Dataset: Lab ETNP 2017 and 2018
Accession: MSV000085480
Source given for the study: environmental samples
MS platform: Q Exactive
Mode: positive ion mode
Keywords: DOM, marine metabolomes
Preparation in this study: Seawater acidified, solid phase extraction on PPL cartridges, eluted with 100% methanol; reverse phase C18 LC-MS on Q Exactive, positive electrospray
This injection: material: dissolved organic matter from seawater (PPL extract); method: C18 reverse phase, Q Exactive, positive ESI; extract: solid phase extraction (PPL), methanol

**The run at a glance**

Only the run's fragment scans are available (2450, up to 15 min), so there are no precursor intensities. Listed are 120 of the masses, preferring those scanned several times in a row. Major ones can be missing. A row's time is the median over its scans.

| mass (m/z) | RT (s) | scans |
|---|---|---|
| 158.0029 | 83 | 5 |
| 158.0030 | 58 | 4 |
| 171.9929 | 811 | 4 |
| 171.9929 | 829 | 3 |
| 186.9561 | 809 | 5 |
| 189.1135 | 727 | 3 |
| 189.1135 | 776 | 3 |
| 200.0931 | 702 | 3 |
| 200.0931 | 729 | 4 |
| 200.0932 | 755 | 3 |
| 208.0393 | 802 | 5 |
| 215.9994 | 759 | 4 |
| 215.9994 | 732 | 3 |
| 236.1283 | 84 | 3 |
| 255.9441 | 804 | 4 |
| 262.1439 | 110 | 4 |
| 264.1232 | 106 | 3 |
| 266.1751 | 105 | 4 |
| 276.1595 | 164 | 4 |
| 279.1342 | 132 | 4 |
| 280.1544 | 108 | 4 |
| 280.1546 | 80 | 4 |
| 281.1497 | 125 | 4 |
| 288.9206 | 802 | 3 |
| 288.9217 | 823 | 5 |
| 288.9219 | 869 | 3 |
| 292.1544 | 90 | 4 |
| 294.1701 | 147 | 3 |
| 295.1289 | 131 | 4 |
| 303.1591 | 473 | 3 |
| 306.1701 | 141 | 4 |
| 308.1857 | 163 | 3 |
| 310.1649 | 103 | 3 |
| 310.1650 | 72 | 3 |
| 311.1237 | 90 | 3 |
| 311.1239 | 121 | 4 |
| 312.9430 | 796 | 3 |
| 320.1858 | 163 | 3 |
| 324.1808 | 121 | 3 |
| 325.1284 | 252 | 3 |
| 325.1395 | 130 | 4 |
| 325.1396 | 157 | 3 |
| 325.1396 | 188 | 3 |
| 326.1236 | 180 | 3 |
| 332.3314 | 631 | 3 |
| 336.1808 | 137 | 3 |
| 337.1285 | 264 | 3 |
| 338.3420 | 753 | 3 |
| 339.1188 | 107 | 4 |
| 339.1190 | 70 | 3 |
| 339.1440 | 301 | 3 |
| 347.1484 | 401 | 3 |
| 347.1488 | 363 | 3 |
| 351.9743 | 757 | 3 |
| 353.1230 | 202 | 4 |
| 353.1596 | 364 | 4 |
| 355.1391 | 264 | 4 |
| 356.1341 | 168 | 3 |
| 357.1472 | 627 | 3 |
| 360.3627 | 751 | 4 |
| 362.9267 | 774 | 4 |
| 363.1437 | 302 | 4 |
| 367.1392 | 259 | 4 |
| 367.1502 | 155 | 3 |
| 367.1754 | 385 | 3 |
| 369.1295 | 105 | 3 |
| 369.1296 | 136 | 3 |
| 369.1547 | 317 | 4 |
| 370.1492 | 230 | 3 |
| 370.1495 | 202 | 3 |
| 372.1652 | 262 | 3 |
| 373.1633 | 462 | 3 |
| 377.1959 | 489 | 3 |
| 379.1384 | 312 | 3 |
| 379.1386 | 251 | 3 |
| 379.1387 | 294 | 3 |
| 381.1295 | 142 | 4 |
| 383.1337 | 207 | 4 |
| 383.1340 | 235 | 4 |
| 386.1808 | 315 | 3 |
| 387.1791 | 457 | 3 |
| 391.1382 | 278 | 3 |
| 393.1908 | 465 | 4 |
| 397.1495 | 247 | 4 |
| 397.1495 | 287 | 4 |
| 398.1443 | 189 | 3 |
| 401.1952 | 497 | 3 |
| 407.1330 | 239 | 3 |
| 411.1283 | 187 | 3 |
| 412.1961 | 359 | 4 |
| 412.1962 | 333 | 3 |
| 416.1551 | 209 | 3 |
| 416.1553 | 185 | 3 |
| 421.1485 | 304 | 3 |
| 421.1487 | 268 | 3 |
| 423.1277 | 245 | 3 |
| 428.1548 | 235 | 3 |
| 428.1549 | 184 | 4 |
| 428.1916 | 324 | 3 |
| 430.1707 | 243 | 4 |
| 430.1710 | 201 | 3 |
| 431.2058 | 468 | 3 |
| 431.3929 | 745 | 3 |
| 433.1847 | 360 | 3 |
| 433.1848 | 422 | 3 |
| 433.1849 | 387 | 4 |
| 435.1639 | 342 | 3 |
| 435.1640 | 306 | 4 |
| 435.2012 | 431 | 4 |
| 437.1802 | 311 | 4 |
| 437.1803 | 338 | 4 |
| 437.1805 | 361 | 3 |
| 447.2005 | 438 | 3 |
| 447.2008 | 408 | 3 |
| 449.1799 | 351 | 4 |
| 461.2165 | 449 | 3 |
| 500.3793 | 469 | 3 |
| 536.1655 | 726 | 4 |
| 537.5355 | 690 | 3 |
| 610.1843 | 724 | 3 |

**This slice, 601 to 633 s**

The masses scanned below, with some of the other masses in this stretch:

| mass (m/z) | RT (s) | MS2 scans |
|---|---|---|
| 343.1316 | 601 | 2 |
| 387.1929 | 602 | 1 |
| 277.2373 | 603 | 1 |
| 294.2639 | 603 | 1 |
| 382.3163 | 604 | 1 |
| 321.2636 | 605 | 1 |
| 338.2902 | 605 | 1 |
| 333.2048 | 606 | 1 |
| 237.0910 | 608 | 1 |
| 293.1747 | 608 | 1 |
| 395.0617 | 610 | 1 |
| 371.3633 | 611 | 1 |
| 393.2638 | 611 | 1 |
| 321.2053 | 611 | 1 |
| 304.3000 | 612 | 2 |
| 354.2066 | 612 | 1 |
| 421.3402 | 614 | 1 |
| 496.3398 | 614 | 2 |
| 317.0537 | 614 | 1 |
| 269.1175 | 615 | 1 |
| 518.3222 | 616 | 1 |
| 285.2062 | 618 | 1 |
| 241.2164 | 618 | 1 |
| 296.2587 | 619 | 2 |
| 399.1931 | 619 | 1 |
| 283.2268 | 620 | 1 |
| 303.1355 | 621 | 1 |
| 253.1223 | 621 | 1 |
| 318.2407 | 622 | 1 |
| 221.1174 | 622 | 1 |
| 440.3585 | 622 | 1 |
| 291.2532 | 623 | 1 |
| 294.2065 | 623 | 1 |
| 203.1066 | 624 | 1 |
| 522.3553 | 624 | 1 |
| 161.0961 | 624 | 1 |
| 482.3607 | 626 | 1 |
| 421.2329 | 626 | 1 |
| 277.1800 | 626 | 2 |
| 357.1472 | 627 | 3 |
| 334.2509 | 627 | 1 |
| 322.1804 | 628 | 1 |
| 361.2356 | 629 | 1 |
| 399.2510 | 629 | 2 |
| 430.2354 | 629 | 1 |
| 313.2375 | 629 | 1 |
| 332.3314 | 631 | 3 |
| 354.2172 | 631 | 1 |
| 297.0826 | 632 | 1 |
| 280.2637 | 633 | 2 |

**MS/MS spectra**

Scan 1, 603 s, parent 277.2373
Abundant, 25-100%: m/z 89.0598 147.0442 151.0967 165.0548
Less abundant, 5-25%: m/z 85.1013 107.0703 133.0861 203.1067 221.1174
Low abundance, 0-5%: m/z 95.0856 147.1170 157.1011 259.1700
Tentatively 2-[2-(2-nonoxyethoxy)ethoxy]ethanol, CCCCCCCCCOCCOCCOCCO (C15H32O4, [M+H]+). Estimated probability 0.61. Likely class: Organooxygen compounds.
Chance of each structure for C15H32O4 [M+H]+: 0.61 2-[2-(2-nonoxyethoxy)ethoxy]ethanol, CCCCCCCCCOCCOCCOCCO; 0.39 not listed
Fragment ions: 151.0967 C6H15O4+; 107.0703 C4H11O3+; 85.1013 C6H13+

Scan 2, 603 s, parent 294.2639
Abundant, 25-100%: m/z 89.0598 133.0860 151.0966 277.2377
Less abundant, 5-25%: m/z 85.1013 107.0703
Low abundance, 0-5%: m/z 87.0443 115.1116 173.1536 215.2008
Comes out with scan 1, and the two masses fit one molecule, C15H32O4, as [M+H]+ there and [M+NH4]+ here. The ion is then C15H36NO4+.
Chance of each structure for C15H32O4 [M+NH4]+: 0.45 2-[2-(2-nonoxyethoxy)ethoxy]ethanol, CCCCCCCCCOCCOCCOCCO; 0.04 2-[2-[2-(7-methyloctoxy)ethoxy]ethoxy]ethanol, CC(C)CCCCCCOCCOCCOCCO; 0.51 not listed
Fragment ions: 277.2377 C15H33O4+ loss of NH3; 151.0966 C6H15O4+; 107.0703 C4H11O3+; 87.0443 C4H7O2+; 85.1013 C6H13+

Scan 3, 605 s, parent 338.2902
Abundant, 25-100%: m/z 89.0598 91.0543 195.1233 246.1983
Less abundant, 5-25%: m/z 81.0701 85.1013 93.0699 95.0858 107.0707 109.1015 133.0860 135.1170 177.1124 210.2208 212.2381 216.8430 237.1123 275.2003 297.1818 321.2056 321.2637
Ion C17H40NO5+, likely [M+NH4]+ of C17H36O5; structure open. Estimated probability 0.93. Likely class: Organooxygen compounds. A better scan would help confirm this.
Chance of each structure for C17H36O5 [M+NH4]+: 0.31 2-[2-[2-(2-nonoxyethoxy)ethoxy]ethoxy]ethanol, CCCCCCCCCOCCOCCOCCOCCO; 0.06 2-[2-[2-[2-(7-methyloctoxy)ethoxy]ethoxy]ethoxy]ethanol, CC(C)CCCCCCOCCOCCOCCOCCO; 0.63 not listed
Fragment ions: 321.2637 C17H37O5+ loss of NH3; 212.2381 C14H30N+; 210.2208 C14H28N+; 195.1233 C8H19O5+; 135.1170 C10H15+; 109.1015 C8H13+; 107.0707 C4H11O3+; 95.0858 C7H11+; 93.0699 C7H9+; 91.0543 C7H7+; 85.1013 C6H13+; 81.0701 C6H9+

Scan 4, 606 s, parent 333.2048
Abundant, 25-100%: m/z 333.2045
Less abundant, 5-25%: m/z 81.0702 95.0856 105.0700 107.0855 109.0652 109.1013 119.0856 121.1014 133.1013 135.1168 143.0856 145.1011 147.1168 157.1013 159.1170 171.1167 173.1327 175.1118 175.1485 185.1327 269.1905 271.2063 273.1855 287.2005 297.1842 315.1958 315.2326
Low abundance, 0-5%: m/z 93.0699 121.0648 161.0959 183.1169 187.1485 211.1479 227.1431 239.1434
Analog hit: 3,8,12,16-tetramethyl-7,18-dioxatricyclo[13.3.0.06,8]octadeca-2,11,15-trien-17-one | CC1=CCCC2(C)OC2CCC(C)=CC2OC(=O)C(C)=C2CC1 | [M+H]+ | delta +15.9949 | +O. Likely C20H28O4, observed as [M+H]+. The link is tentative.
Fragment ions: 333.2045 precursor; 315.1958 C20H27O3+ loss of H2O; 297.1842 C20H25O2+ loss of 2 H2O; 287.2005 C19H27O2+ loss of CH2O2; 273.1855 C18H25O2+ loss of C2H4O2; 271.2063 C19H27O+ loss of CH2O3; 269.1905 C19H25O+ loss of CH2O2 + H2O; 239.1434 C17H19O+; 227.1431 C16H19O+; 211.1479 C16H19+; 185.1327 C14H17+; 183.1169 C14H15+; 175.1118 C12H15O+; 173.1327 C13H17+; 171.1167 C13H15+; 161.0959 C11H13O+; 159.1170 C12H15+; 157.1013 C12H13+; 147.1168 C11H15+; 145.1011 C11H13+; 135.1168 C10H15+; 133.1013 C10H13+; 121.1014 C9H13+; 121.0648 C8H9O+; 119.0856 C9H11+; 109.1013 C8H13+; 109.0652 C7H9O+; 107.0855 C8H11+; 105.0700 C8H9+; 95.0856 C7H11+; 93.0699 C7H9+; 81.0702 C6H9+

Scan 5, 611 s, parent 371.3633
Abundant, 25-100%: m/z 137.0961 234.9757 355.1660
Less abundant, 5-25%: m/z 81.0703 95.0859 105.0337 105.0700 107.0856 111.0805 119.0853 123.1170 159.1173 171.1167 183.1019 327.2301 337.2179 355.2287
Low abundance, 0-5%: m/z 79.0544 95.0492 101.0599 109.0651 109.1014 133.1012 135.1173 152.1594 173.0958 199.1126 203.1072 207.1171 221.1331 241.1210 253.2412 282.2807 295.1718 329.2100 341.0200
Fragments with one fitting formula: 171.1167 C13H15+, 159.1173 C12H15+, 137.0961 C9H13O+, 123.1170 C9H15+, 119.0853 C9H11+, 111.0805 C7H11O+, 107.0856 C8H11+, 105.0700 C8H9+, 95.0859 C7H11+, 81.0703 C6H9+. Formula: undetermined. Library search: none.

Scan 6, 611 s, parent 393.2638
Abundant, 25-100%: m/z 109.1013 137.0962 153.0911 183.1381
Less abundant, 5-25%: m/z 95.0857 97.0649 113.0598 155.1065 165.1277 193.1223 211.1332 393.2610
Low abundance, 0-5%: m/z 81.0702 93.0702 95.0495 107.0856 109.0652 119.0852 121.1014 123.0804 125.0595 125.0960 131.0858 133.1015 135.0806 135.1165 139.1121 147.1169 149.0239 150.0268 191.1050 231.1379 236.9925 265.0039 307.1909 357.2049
Ion formula C23H37O5+; adduct and structure open. Estimated probability 0.99.
Fragment ions: 393.2610 precursor; 211.1332 C12H19O3+; 193.1223 C12H17O2+; 183.1381 C11H19O2+; 165.1277 C11H17O+; 155.1065 C9H15O2+; 153.0911 C9H13O2+; 149.0239 C8H5O3+; 137.0962 C9H13O+; 125.0960 C8H13O+; 121.1014 C9H13+; 113.0598 C6H9O2+; 109.1013 C8H13+; 97.0649 C6H9O+; 95.0857 C7H11+

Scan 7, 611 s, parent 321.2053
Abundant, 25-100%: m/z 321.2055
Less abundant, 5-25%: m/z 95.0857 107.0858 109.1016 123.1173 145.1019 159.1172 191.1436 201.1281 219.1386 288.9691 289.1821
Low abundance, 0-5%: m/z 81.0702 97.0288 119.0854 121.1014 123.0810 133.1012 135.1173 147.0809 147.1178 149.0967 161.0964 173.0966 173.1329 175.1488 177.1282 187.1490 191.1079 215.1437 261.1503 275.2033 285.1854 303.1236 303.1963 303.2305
Ion formula C19H29O4+; adduct and structure open. Estimated probability 1.00.
Fragment ions: 321.2055 precursor; 303.1963 C19H27O3+ loss of H2O; 285.1854 C19H25O2+ loss of 2 H2O; 219.1386 C14H19O2+; 215.1437 C15H19O+; 201.1281 C14H17O+; 191.1436 C13H19O+; 187.1490 C14H19+; 177.1282 C12H17O+; 175.1488 C13H19+; 173.1329 C13H17+; 173.0966 C12H13O+; 161.0964 C11H13O+; 159.1172 C12H15+; 149.0967 C10H13O+; 147.1178 C11H15+; 147.0809 C10H11O+; 145.1019 C11H13+; 135.1173 C10H15+; 133.1012 C10H13+; 123.1173 C9H15+; 123.0810 C8H11O+; 121.1014 C9H13+; 119.0854 C9H11+; 109.1016 C8H13+; 107.0858 C8H11+; 97.0288 C5H5O2+; 95.0857 C7H11+; 81.0702 C6H9+

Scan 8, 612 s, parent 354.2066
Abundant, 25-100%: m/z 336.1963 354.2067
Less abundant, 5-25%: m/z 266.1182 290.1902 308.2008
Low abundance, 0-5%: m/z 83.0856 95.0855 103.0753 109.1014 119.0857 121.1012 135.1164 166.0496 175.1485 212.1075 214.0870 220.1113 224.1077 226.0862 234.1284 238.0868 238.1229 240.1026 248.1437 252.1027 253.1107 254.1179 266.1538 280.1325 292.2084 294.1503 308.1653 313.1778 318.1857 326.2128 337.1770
Ion formula C22H28NO3+; adduct and structure open. Estimated probability 1.00.
Fragment ions: 354.2067 precursor; 336.1963 C22H26NO2+ loss of H2O; 318.1857 C22H24NO+ loss of 2 H2O; 308.2008 C21H26NO+ loss of CH2O2; 290.1902 C21H24N+ loss of CH2O2 + H2O; 280.1325 C18H18NO2+ loss of C4H10O; 266.1182 C17H16NO2+ loss of C5H12O; 254.1179 C16H16NO2+; 252.1027 C16H14NO2+; 240.1026 C15H14NO2+; 238.0868 C15H12NO2+; 166.0496 C8H8NO3+; 119.0857 C9H11+; 95.0855 C7H11+

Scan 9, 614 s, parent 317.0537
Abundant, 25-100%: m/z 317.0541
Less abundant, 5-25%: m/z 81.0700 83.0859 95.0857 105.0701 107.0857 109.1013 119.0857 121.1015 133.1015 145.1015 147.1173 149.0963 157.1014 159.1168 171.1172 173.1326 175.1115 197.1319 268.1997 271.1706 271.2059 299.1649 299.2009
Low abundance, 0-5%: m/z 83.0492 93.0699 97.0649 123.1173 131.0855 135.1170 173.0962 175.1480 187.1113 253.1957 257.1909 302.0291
Fragments with one fitting formula: 109.1013 C8H13+, 107.0857 C8H11+, 105.0701 C8H9+, 97.0649 C6H9O+, 95.0857 C7H11+, 93.0699 C7H9+, 83.0859 C6H11+, 83.0492 C5H7O+, 81.0700 C6H9+. Formula: undetermined. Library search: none.

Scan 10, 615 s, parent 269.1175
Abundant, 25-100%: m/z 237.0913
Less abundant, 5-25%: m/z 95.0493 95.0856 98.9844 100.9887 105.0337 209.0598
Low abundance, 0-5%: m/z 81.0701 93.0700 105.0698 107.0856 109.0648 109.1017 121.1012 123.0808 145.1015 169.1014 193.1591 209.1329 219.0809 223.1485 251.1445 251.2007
Ion C17H17O3+, likely [M+H]+ of C17H16O3; structure open. Estimated probability 0.92.
Fragment ions: 237.0913 C16H13O2+ loss of CH4O; 209.0598 C14H9O2+ loss of C3H8O; 121.1012 C9H13+; 105.0337 C7H5O+; 95.0856 C7H11+; 95.0493 C6H7O+

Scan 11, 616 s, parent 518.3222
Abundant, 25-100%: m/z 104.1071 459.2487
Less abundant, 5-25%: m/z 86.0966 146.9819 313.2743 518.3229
Lipid LPC 16:0 (C24H50NO7P, [M+Na]+), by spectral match. Compound class: lysophosphatidylcholine.
Fragment ions: 518.3229 precursor; 459.2487 C21H41NaO7P+ loss of C3H9N; 313.2743 C19H37O3+; 146.9819 C2H5NaO4P+; 104.1071 C5H14NO+; 86.0966 C5H12N+

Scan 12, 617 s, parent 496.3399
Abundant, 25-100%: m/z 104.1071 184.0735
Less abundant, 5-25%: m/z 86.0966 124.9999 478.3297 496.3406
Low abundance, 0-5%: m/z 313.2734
Appears at about the same time as scan 11, and the two masses fit one molecule, C24H50NO7P, as [M+Na]+ there and [M+H]+ here. Level 3: LPC 16:0 | C24H50NO7P | [M+H]+. The spectrum gives chain length, not branching or attachment site.
Fragment ions: 496.3406 precursor; 478.3297 C24H49NO6P+ loss of H2O; 184.0735 C5H15NO4P+; 124.9999 C2H6O4P+; 104.1071 C5H14NO+; 86.0966 C5H12N+

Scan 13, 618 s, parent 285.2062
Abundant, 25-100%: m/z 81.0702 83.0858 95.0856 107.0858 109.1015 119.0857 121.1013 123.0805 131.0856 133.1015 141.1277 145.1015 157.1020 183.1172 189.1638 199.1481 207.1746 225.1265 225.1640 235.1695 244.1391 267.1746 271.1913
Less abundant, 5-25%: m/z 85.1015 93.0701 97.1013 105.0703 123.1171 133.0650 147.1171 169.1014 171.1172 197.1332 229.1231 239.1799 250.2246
Ion formula C16H29O4+; adduct and structure open. Estimated probability 1.00.
Fragment ions: 271.1913 C15H27O4+ loss of CH2; 235.1695 C15H23O2+; 207.1746 C14H23O+ loss of C2H6O3; 199.1481 C15H19+; 197.1332 C15H17+; 189.1638 C14H21+; 183.1172 C14H15+; 171.1172 C13H15+; 169.1014 C13H13+; 147.1171 C11H15+; 145.1015 C11H13+; 141.1277 C9H17O+; 133.1015 C10H13+; 133.0650 C9H9O+; 131.0856 C10H11+; 123.1171 C9H15+; 123.0805 C8H11O+; 121.1013 C9H13+; 119.0857 C9H11+; 109.1015 C8H13+; 107.0858 C8H11+; 105.0703 C8H9+; 97.1013 C7H13+; 95.0856 C7H11+; 93.0701 C7H9+; 85.1015 C6H13+; 83.0858 C6H11+; 81.0702 C6H9+

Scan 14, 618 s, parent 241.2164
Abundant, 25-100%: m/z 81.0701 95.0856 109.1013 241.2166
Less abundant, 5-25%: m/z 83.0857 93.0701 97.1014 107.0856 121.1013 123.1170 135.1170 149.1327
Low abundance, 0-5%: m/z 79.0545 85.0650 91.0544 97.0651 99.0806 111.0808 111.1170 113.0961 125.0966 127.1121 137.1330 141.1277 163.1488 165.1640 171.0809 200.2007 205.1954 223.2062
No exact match. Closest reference: FA 20:2 ([M+H]+ 309.2788), shifted by -68.0626 (-C5H8). Formula C15H28O2, [M+H]+. The formula is firmer than the structure.
Fragment ions: 241.2166 precursor; 223.2062 C15H27O+ loss of H2O; 205.1954 C15H25+ loss of 2 H2O; 163.1488 C12H19+; 137.1330 C10H17+; 123.1170 C9H15+; 121.1013 C9H13+; 111.1170 C8H15+; 111.0808 C7H11O+; 109.1013 C8H13+; 107.0856 C8H11+; 99.0806 C6H11O+; 97.1014 C7H13+; 97.0651 C6H9O+; 95.0856 C7H11+; 93.0701 C7H9+; 91.0544 C7H7+; 85.0650 C5H9O+; 83.0857 C6H11+; 81.0701 C6H9+; 79.0545 C6H7+

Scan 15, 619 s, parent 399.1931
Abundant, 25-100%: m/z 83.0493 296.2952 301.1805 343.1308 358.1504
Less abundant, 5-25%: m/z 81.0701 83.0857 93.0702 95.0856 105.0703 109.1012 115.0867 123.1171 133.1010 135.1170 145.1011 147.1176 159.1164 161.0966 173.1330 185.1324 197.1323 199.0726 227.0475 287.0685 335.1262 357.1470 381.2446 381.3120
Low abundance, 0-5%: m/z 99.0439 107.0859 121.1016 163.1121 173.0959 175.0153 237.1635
Neutral losses: C4H8 to 343.1308. Fragments with one fitting formula: 173.1330 C13H17+, 147.1176 C11H15+, 145.1011 C11H13+, 135.1170 C10H15+, 133.1010 C10H13+, 123.1171 C9H15+, 115.0867 C5H11N2O+, 109.1012 C8H13+, 105.0703 C8H9+, 95.0856 C7H11+, 93.0702 C7H9+, 83.0857 C6H11+, 83.0493 C5H7O+, 81.0701 C6H9+. Formula: undetermined. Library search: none.

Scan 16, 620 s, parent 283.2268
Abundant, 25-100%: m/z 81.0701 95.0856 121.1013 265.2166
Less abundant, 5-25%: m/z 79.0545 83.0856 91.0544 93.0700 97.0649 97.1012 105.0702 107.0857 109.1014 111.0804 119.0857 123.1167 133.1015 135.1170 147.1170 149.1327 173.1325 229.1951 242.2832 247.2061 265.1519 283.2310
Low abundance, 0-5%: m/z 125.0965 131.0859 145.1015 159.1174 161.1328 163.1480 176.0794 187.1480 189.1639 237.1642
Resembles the [M+H]+ spectrum of FA 18:2;O (m/z 297.2424); the precursor differs by -CH2. So [M+H]+ of C17H30O3. Likely change: one CH2 fewer (demethylated form or lower homolog). The formula is firmer than the structure.
Fragment ions: 265.2166 C17H29O2+ loss of H2O; 247.2061 C17H27O+ loss of 2 H2O; 229.1951 C17H25+ loss of 3 H2O; 187.1480 C14H19+; 163.1480 C12H19+; 149.1327 C11H17+; 147.1170 C11H15+; 145.1015 C11H13+; 135.1170 C10H15+; 133.1015 C10H13+; 131.0859 C10H11+; 125.0965 C8H13O+; 123.1167 C9H15+; 121.1013 C9H13+; 119.0857 C9H11+; 111.0804 C7H11O+; 109.1014 C8H13+; 107.0857 C8H11+; 105.0702 C8H9+; 97.1012 C7H13+; 97.0649 C6H9O+; 95.0856 C7H11+; 93.0700 C7H9+; 91.0544 C7H7+; 83.0856 C6H11+; 81.0701 C6H9+; 79.0545 C6H7+

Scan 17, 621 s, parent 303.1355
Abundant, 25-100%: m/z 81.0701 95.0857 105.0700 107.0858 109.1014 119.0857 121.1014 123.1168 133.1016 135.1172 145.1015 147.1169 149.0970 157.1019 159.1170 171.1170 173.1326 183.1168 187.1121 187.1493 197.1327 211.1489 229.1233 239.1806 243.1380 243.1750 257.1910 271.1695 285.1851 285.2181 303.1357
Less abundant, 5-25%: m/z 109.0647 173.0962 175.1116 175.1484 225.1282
Ion formula C19H20NaO2+; adduct and structure open. Another ion of the same compound would help confirm this. Estimated probability 0.96.
Fragment ions: 303.1357 precursor; 243.1380 C16H19O2+ loss of C3HNa; 229.1233 C15H17O2+ loss of C4H3Na; 225.1282 C16H17O+ loss of C3H3NaO; 211.1489 C16H19+ loss of C3HNaO2; 197.1327 C15H17+; 187.1121 C13H15O+; 183.1168 C14H15+; 175.1116 C12H15O+; 173.1326 C13H17+; 173.0962 C12H13O+; 171.1170 C13H15+; 159.1170 C12H15+; 157.1019 C12H13+; 149.0970 C10H13O+; 147.1169 C11H15+; 145.1015 C11H13+; 135.1172 C10H15+; 133.1016 C10H13+; 123.1168 C9H15+; 121.1014 C9H13+; 119.0857 C9H11+; 109.1014 C8H13+; 109.0647 C7H9O+; 107.0858 C8H11+; 105.0700 C8H9+; 95.0857 C7H11+; 81.0701 C6H9+

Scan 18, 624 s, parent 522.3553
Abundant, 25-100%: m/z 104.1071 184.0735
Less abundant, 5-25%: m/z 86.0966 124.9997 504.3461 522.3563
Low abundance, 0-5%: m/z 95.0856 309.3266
lysophosphatidylcholine; LPC 18:1; C26H52NO7P; [M+H]+.
Fragment ions: 522.3563 precursor; 504.3461 C26H51NO6P+ loss of H2O; 184.0735 C5H15NO4P+; 124.9997 C2H6O4P+; 104.1071 C5H14NO+; 86.0966 C5H12N+

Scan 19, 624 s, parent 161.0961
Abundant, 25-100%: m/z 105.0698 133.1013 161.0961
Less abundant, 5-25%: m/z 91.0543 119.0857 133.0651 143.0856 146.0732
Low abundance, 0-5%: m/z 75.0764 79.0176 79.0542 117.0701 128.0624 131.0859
Ion formula C11H13O+; adduct and structure open. Estimated probability 1.00.
Fragment ions: 161.0961 precursor; 146.0732 C10H10O+•; 143.0856 C11H11+ loss of H2O; 133.1013 C10H13+ loss of CO; 133.0651 C9H9O+ loss of C2H4; 131.0859 C10H11+ loss of CH2O; 128.0624 C10H8+•; 119.0857 C9H11+ loss of C2H2O; 117.0701 C9H9+ loss of C2H4O; 105.0698 C8H9+ loss of C3H4O; 91.0543 C7H7+ loss of C4H6O; 79.0542 C6H7+ loss of C5H6O; 79.0176 C5H3O+ loss of C6H10

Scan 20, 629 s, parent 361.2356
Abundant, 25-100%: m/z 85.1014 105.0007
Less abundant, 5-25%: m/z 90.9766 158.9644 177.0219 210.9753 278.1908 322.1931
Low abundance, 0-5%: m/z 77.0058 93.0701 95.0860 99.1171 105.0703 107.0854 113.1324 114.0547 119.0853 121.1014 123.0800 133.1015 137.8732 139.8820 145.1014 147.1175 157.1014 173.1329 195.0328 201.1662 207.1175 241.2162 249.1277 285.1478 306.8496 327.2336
Ion formula probably C20H34NaO4+. A better scan would help confirm this. Much of the strong signal is not assigned to this ion.

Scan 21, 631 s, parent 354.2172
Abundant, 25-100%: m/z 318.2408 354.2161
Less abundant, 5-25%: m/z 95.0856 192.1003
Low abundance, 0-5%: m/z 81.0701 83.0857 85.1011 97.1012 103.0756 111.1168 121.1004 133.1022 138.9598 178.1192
Neutral losses: HCl to 318.2408. Fragments with one fitting formula: 95.0856 C7H11+. Formula: undetermined. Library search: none.

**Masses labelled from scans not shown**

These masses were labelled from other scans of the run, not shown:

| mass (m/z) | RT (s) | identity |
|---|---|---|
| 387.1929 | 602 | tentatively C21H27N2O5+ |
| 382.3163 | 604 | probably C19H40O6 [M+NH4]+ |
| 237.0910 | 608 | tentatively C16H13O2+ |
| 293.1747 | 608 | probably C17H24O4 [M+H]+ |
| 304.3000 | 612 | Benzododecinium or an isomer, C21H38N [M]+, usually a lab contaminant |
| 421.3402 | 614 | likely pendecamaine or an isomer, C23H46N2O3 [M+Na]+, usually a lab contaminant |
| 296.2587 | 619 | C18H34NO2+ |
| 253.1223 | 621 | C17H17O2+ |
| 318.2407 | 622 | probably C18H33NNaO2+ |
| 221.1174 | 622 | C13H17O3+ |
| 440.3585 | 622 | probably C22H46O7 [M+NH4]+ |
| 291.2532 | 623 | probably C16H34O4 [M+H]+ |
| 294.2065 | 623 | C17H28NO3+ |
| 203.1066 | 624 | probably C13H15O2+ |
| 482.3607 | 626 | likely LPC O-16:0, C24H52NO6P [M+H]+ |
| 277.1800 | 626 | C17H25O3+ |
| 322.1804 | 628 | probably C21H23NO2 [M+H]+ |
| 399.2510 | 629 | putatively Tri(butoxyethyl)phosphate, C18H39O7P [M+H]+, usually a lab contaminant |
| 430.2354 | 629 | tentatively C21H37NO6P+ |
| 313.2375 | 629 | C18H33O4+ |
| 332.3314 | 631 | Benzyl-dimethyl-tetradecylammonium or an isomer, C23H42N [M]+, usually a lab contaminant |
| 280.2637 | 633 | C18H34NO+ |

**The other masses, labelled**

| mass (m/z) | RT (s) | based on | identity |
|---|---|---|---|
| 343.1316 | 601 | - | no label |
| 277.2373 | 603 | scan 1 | tentatively 2-[2-(2-nonoxyethoxy)ethoxy]ethanol, C15H32O4 [M+H]+, usually a lab contaminant |
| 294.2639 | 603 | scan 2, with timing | probably [M+NH4]+ of the molecule that gives 277.2373 (tentatively 2-[2-(2-nonoxyethoxy)ethoxy]ethanol), usually a lab contaminant |
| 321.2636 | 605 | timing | probably [M+H]+ of the molecule that gives 338.2902 (C17H36O5) |
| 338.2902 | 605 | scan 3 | probably C17H36O5 [M+NH4]+ |
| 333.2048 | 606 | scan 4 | probably C20H28O4 [M+H]+ |
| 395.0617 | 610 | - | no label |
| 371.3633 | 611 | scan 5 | no label |
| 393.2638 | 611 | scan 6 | C23H37O5+ |
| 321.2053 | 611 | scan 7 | C19H29O4+ |
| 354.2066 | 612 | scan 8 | C22H28NO3+ |
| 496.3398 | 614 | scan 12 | LPC 16:0, C24H50NO7P [M+H]+ |
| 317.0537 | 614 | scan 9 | no label |
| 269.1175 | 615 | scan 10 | probably C17H16O3 [M+H]+ |
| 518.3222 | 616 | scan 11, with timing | probably [M+Na]+ of the molecule that gives 496.3398 (LPC 16:0) |
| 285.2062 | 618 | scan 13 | C16H29O4+ |
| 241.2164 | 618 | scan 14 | probably C15H28O2 [M+H]+ |
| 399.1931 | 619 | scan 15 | no label |
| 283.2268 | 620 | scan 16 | probably C17H30O3 [M+H]+ |
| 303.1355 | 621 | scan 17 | probably C19H20NaO2+ |
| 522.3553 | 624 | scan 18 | LPC 18:1, C26H52NO7P [M+H]+ |
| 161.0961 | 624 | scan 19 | C11H13O+ |
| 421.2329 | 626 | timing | probably [M+Na]+ of the molecule that gives 399.2510 (putatively Tri(butoxyethyl)phosphate), usually a lab contaminant |
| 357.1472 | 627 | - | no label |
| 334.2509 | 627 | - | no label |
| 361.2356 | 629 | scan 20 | tentatively C20H34NaO4+ (the spectrum may be mixed) |
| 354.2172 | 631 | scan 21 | no label |
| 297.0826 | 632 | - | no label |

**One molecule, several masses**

- At 603 s, 2 masses probably come from one molecule, tentatively 2-[2-(2-nonoxyethoxy)ethoxy]ethanol (C15H32O4), usually a lab contaminant: 277.2373 [M+H]+ and 294.2639 [M+NH4]+.
- At 605 s, 2 masses probably come from one molecule, C17H36O5: 338.2902 [M+NH4]+ and 321.2636 [M+H]+.
- At 614 s, 2 masses probably come from one molecule, LPC 16:0 (C24H50NO7P): 496.3398 [M+H]+ and 518.3222 [M+Na]+.
- At 629 s, 2 masses probably come from one molecule, putatively Tri(butoxyethyl)phosphate (C18H39O7P), usually a lab contaminant: 399.2510 [M+H]+ and 421.2329 [M+Na]+.